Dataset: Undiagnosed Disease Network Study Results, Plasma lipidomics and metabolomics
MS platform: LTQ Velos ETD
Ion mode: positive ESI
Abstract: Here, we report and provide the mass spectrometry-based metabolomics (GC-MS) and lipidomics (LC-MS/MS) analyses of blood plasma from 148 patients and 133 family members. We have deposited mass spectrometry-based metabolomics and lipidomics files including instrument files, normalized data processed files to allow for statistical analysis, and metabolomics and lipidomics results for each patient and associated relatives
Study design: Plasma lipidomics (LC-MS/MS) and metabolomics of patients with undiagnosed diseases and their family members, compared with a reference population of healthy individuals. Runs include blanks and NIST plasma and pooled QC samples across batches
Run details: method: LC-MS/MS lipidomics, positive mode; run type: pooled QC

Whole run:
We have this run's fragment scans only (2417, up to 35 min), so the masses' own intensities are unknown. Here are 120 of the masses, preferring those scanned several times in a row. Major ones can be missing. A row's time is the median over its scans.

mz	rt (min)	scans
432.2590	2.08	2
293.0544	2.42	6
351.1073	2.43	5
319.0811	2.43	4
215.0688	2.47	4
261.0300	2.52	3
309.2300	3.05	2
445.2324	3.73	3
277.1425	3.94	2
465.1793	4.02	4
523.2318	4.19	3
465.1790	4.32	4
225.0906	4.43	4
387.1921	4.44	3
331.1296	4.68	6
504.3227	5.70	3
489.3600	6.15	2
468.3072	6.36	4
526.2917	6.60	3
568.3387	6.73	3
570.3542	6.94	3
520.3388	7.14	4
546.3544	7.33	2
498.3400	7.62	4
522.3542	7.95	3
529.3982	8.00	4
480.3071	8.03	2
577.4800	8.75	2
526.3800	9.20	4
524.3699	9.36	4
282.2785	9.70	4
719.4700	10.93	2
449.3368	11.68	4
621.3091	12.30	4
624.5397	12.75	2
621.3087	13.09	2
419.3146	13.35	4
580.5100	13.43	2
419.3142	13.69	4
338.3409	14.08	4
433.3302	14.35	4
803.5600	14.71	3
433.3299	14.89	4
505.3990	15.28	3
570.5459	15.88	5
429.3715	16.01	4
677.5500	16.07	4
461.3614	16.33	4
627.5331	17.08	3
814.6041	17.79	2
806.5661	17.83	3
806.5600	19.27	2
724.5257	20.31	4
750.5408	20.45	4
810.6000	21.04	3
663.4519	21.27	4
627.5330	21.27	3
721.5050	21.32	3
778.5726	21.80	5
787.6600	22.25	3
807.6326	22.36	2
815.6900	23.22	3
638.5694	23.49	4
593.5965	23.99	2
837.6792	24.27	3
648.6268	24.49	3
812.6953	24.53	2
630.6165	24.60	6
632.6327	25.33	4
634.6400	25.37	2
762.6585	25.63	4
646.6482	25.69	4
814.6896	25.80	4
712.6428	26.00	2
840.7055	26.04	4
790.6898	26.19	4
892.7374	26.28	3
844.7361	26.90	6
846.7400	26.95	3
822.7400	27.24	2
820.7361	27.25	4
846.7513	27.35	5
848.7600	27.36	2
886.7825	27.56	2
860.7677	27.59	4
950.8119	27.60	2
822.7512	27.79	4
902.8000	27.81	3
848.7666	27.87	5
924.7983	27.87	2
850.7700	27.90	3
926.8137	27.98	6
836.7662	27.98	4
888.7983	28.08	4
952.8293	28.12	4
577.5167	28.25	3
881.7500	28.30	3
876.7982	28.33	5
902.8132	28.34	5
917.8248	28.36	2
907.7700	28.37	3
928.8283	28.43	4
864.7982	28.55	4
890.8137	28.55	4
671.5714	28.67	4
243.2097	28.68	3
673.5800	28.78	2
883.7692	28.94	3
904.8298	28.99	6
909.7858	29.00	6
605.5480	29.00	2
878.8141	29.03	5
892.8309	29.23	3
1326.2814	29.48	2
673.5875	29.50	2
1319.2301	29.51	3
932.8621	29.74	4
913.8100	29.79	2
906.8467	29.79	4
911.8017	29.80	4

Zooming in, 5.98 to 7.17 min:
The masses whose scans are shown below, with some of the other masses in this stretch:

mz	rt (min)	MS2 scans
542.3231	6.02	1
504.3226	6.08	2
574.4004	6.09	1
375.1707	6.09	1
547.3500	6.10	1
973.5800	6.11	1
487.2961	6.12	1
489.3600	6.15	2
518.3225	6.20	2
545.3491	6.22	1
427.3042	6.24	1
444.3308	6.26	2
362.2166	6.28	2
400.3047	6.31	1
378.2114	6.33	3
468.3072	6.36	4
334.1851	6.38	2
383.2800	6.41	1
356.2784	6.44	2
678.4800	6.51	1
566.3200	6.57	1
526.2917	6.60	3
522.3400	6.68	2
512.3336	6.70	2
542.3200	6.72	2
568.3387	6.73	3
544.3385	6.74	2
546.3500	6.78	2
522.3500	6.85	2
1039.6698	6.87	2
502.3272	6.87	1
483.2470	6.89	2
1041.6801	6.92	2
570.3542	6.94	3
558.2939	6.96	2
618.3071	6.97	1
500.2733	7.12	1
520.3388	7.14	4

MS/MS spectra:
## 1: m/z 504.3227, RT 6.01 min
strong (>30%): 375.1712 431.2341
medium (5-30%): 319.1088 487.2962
Ion formula probably C29H47NO4P+. Confidence 0.59.
Candidates for C29H43O4P [M+NH4]+, with the chance of each: CC(C)(C)c1cc2c(c(C(C)(C)C)c1)OP(=O)(O)Oc1c(cc(C(C)(C)C)cc1C(C)(C)C)C2 47% | none of these 53%
Annotated peaks: 487.2962 C29H44O4P+ | 431.2341 C25H36O4P+ | 375.1712 C21H28O4P+ | 319.1088 C17H20O4P+

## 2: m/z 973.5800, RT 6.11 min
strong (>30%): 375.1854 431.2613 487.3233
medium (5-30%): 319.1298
Ion formula probably C58H87O8P2+. This scan alone may not settle the call. Confidence 0.71.

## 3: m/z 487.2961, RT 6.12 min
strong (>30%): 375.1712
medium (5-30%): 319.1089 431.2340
[M+H]+ of C29H43O4P; best candidate, uncertain: CC(C)(C)c1cc2c(c(C(C)(C)C)c1)OP(=O)(O)Oc1c(cc(C(C)(C)C)cc1C(C)(C)C)C2. Confidence 0.54. Likely class: Organic phosphoric acids and derivatives.
Candidates for C29H43O4P [M+H]+, with the chance of each: CC(C)(C)c1cc2c(c(C(C)(C)C)c1)OP(=O)(O)Oc1c(cc(C(C)(C)C)cc1C(C)(C)C)C2 54% | CC(C)(C)c1ccc2c(C(C)(C)C)c1Cc1c(C(C)(C)C)ccc(c1C(C)(C)C)OP(=O)(O)O2 4% | COP1(=O)Oc2c(cc(C(C)(C)C)cc2C(C)(C)C)-c2cc(C(C)(C)C)cc(C(C)(C)C)c2O1 4% | CC(C)(C)c1cc2c(c(C(C)(C)C)c1)Cc1c(cc(C(C)(C)C)cc1C(C)(C)C)OP(=O)(O)O2 4% | none of these 34%
Annotated peaks: 431.2340 C25H36O4P+ | 375.1712 C21H28O4P+ | 319.1089 C17H20O4P+

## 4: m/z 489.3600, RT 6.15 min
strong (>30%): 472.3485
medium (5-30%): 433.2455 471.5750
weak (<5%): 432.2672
Ion formula probably C26H50NO7+. The selected precursor is its M+1 isotope peak.

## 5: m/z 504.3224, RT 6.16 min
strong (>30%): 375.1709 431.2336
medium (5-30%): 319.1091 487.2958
Comes out with scan 3, and together they fit one molecule, C29H43O4P, as [M+H]+ there and [M+NH4]+ here. That would make the ion C29H47NO4P+.
Candidates for C29H43O4P [M+NH4]+, with the chance of each: CC(C)(C)c1cc2c(c(C(C)(C)C)c1)OP(=O)(O)Oc1c(cc(C(C)(C)C)cc1C(C)(C)C)C2 47% | none of these 53%
Annotated peaks: 487.2958 C29H44O4P+ | 431.2336 C25H36O4P+ | 375.1709 C21H28O4P+ | 319.1091 C17H20O4P+

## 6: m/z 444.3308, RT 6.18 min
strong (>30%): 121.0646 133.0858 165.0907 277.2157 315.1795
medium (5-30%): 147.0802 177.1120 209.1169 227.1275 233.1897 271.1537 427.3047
Likely CC(C)(C)CC(C)(C)c1ccc(OCCOCCOCCOCCOCCO)cc1 (C24H42O6, [M+NH4]+). Confidence 0.71. Likely class: Benzene and substituted derivatives.
Candidates for C24H42O6 [M+NH4]+, with the chance of each: CC(C)(C)CC(C)(C)c1ccc(OCCOCCOCCOCCOCCO)cc1 71% | CCCCCC(C)(C)c1ccc(OCCOCCOCCOCCOCCO)cc1 4% | none of these 25%
Annotated peaks: 427.3047 C24H43O6+ | 315.1795 C16H27O6+ (*c1ccc(OCCOCCOCCOCCOCCO)cc1) | 271.1537 C14H23O5+ | 233.1897 C16H25O+ (*CCOc1ccc(C(C)(C)CC(C)(C)C)cc1) | 227.1275 C12H19O4+ | 209.1169 C12H17O3+ | 165.0907 C10H13O2+ | 147.0802 C10H11O+ | 121.0646 C8H9O+

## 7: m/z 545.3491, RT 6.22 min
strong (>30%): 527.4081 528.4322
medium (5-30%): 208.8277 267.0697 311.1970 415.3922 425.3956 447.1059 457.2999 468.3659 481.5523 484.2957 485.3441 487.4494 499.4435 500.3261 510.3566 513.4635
Ion formula probably C31H50N2O4P+. This ion alone may not settle the call.

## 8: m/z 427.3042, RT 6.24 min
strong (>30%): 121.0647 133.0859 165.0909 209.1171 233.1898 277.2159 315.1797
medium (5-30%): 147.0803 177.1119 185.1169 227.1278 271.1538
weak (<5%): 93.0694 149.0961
Appears at about the same time as scan 6, and together they fit one molecule, C24H42O6, as [M+NH4]+ there and [M+H]+ here. [M+H]+ of C24H42O6; best candidate, uncertain: CC(C)(C)CC(C)(C)c1ccc(OCCOCCOCCOCCOCCO)cc1. Confidence 0.69. Likely class: Benzene and substituted derivatives.
Candidates for C24H42O6 [M+H]+, with the chance of each: CC(C)(C)CC(C)(C)c1ccc(OCCOCCOCCOCCOCCO)cc1 69% | CCCCCC(C)(C)c1ccc(OCCOCCOCCOCCOCCO)cc1 4% | none of these 27%
Annotated peaks: 315.1797 C16H27O6+ | 277.2159 C18H29O2+ | 271.1538 C14H23O5+ | 233.1898 C16H25O+ | 227.1278 C12H19O4+ | 209.1171 C12H17O3+ | 185.1169 C10H17O3+ | 165.0909 C10H13O2+ | 149.0961 C10H13O+ | 147.0803 C10H11O+ | 121.0647 C8H9O+ | 93.0694 C7H9+

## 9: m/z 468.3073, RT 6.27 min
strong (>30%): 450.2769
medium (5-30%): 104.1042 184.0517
Ion formula C22H47NO7P+; adduct and structure open. This scan alone may not settle the call.

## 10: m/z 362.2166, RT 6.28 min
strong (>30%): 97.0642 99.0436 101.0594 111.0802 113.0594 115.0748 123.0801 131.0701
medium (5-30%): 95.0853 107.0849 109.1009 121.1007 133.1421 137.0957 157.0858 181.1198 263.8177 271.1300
Likely formula C17H28O7 ([M+NH4]+, ion C17H32NO7+). Confidence 0.79.
Annotated peaks: 157.0858 C8H13O3+ | 137.0957 C9H13O+ | 131.0701 C6H11O3+ | 123.0801 C8H11O+ | 121.1007 C9H13+ | 115.0748 C6H11O2+ | 113.0594 C6H9O2+ | 111.0802 C7H11O+ | 109.1009 C8H13+ | 107.0849 C8H11+ | 101.0594 C5H9O2+ | 99.0436 C5H7O2+ | 97.0642 C6H9O+ | 95.0853 C7H11+

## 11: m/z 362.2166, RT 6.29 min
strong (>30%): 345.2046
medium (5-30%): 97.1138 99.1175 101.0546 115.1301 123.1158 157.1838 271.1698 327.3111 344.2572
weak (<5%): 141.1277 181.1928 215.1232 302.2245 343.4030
Ion formula C17H32NO7+; adduct and structure open. This scan alone may not settle the call.

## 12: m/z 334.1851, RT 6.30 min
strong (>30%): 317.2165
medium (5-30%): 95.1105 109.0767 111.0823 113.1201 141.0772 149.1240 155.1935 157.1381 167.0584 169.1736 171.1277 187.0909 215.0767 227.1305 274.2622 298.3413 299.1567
Ion formula C15H28NO7+; adduct and structure open. This scan alone may not settle the call.

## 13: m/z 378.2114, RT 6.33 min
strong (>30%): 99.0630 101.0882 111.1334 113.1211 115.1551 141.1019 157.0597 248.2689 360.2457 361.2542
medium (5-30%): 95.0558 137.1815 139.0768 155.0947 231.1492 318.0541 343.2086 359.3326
Fragments with one fitting formula: 141.1019 C7H13N2O+.

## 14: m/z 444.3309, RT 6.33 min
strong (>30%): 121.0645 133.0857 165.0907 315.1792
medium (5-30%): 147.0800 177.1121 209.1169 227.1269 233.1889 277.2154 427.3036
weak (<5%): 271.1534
Likely CC(C)(C)CC(C)(C)c1ccc(OCCOCCOCCOCCOCCO)cc1 (C24H42O6, [M+NH4]+). Confidence 0.71. Likely class: Benzene and substituted derivatives.
Candidates for C24H42O6 [M+NH4]+, with the chance of each: CC(C)(C)CC(C)(C)c1ccc(OCCOCCOCCOCCOCCO)cc1 71% | CCCCCC(C)(C)c1ccc(OCCOCCOCCOCCOCCO)cc1 4% | none of these 25%
Annotated peaks: 427.3036 C24H43O6+ | 315.1792 C16H27O6+ (*c1ccc(OCCOCCOCCOCCOCCO)cc1) | 271.1534 C14H23O5+ | 233.1889 C16H25O+ (*CCOc1ccc(C(C)(C)CC(C)(C)C)cc1) | 227.1269 C12H19O4+ | 209.1169 C12H17O3+ | 165.0907 C10H13O2+ | 147.0800 C10H11O+ | 121.0645 C8H9O+

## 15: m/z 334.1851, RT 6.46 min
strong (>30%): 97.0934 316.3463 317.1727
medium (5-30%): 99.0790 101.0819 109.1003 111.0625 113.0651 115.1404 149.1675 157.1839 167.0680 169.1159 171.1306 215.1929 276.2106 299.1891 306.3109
Ion formula C15H28NO7+; adduct and structure open. This scan alone may not settle the call.

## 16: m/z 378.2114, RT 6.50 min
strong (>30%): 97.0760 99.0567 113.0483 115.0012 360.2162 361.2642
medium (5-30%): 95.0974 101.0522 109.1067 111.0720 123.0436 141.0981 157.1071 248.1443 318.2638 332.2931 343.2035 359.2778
Fragments with one fitting formula: 123.0436 C7H7O2+, 97.0760 C5H9N2+.

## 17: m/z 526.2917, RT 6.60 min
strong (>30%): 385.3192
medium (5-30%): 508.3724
Ion formula C27H45NO7P+; adduct and structure open. This scan alone may not settle the call.

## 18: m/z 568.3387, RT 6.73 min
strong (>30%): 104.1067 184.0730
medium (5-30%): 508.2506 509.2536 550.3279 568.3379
Tentatively the lipid LPC 22:6 (C30H50NO7P, [M+H]+). Confidence 0.56.
Annotated peaks: 568.3379 precursor | 550.3279 C30H49NO6P+ | 184.0730 C5H15NO4P+ | 104.1067 C5H14NO+

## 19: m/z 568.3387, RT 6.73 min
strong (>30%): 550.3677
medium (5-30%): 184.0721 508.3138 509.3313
Ion formula C30H51NO7P+; adduct and structure open. This scan alone may not settle the call. Much of the strong signal is not assigned to this ion.

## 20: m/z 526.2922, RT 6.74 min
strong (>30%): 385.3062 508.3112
Ion formula probably C30H36N7O2+. This scan alone may not settle the call.

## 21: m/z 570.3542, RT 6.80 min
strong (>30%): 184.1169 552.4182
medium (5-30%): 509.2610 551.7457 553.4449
Ion formula probably C30H53NO7P+. This scan alone may not settle the call. Much of the strong signal is not assigned to this ion.

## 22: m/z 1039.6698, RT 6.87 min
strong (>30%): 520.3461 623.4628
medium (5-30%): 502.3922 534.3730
Ion formula probably C52H101N2O14P2+. This scan alone may not settle the call. Much of the strong signal is not assigned to this ion.

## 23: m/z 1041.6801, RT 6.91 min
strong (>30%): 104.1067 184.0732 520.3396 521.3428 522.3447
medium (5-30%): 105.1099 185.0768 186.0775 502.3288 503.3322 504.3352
Ion formula probably C52H101N2O14P2+. The selected precursor is its M+2 isotope peak. Confidence 0.52.

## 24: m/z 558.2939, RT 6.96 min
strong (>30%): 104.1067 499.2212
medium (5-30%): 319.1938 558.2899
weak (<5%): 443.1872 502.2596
Likely the lipid LPC 18:2 (C26H50NO7P, [M+K]+). This ion alone may not settle the call. Confidence 0.80.
Annotated peaks: 558.2899 precursor | 499.2212 C23H41KO7P+ | 104.1067 C5H14NO+

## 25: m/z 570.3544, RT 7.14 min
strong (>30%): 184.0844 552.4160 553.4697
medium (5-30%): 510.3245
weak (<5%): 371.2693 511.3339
Ion formula C30H53NO7P+; adduct and structure open. This scan alone may not settle the call. Much of the strong signal is not assigned to this ion.

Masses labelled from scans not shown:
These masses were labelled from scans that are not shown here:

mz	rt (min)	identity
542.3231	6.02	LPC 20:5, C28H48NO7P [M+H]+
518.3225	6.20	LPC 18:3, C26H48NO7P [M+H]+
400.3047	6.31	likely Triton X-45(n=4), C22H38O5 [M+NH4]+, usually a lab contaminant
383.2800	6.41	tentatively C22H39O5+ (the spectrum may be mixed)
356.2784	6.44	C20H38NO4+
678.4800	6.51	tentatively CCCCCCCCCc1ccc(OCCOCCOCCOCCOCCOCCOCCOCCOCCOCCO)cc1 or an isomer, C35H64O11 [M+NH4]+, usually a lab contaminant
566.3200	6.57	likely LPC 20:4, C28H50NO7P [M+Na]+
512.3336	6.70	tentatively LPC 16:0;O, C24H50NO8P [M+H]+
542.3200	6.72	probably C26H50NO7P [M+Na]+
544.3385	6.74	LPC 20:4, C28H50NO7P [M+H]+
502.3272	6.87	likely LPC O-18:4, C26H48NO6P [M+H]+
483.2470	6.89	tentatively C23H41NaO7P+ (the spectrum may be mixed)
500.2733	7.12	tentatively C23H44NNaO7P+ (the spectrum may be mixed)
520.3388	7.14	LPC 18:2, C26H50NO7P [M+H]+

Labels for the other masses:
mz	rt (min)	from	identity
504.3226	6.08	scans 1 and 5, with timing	probably [M+NH4]+ of the molecule that gives 487.2961 (C29H43O4P), usually a lab contaminant
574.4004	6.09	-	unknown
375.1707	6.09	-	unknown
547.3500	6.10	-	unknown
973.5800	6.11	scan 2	tentatively C58H87O8P2+
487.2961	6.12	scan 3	tentatively CC(C)(C)c1cc2c(c(C(C)(C)C)c1)OP(=O)(O)Oc1c(cc(C(C)(C)C)cc1C(C)(C)C)C2, C29H43O4P [M+H]+, usually a lab contaminant
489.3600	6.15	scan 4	perhaps an isotope peak of C26H50NO7+
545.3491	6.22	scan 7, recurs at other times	tentatively C31H50N2O4P+ (perhaps background, or a peak's tail)
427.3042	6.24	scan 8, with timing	probably [M+H]+ of the molecule that gives 444.3308 (likely CC(C)(C)CC(C)(C)c1ccc(OCCOCCOCCOCCOCCO)cc1), usually a lab contaminant
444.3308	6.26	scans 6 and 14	likely CC(C)(C)CC(C)(C)c1ccc(OCCOCCOCCOCCOCCO)cc1, C24H42O6 [M+NH4]+, usually a lab contaminant
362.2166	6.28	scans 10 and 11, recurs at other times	probably C17H28O7 [M+NH4]+ (perhaps background, or a peak's tail)
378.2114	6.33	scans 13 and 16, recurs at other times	unknown (perhaps background, or a peak's tail)
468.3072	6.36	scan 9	probably C22H47NO7P+
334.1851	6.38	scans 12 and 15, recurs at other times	probably C15H28NO7+ (perhaps background, or a peak's tail)
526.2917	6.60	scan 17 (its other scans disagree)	probably C27H45NO7P+
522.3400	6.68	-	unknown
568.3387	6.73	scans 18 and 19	tentatively LPC 22:6, C30H50NO7P [M+H]+
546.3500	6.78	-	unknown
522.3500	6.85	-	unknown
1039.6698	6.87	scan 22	tentatively C52H101N2O14P2+ (the spectrum may be mixed)
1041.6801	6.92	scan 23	perhaps an isotope peak of C52H101N2O14P2+
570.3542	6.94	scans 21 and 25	tentatively C30H53NO7P+ (the spectrum may be mixed)
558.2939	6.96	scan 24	likely LPC 18:2, C26H50NO7P [M+K]+
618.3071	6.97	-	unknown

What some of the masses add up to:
- At 6.12 min, 2 masses probably come from one molecule, tentatively CC(C)(C)c1cc2c(c(C(C)(C)C)c1)OP(=O)(O)Oc1c(cc(C(C)(C)C)cc1C(C)(C)C)C2 (C29H43O4P), usually a lab contaminant: 487.2961 [M+H]+ and 504.3226 [M+NH4]+.
- At 6.26 min, 2 masses probably come from one molecule, likely CC(C)(C)CC(C)(C)c1ccc(OCCOCCOCCOCCOCCO)cc1 (C24H42O6), usually a lab contaminant: 444.3308 [M+NH4]+ and 427.3042 [M+H]+.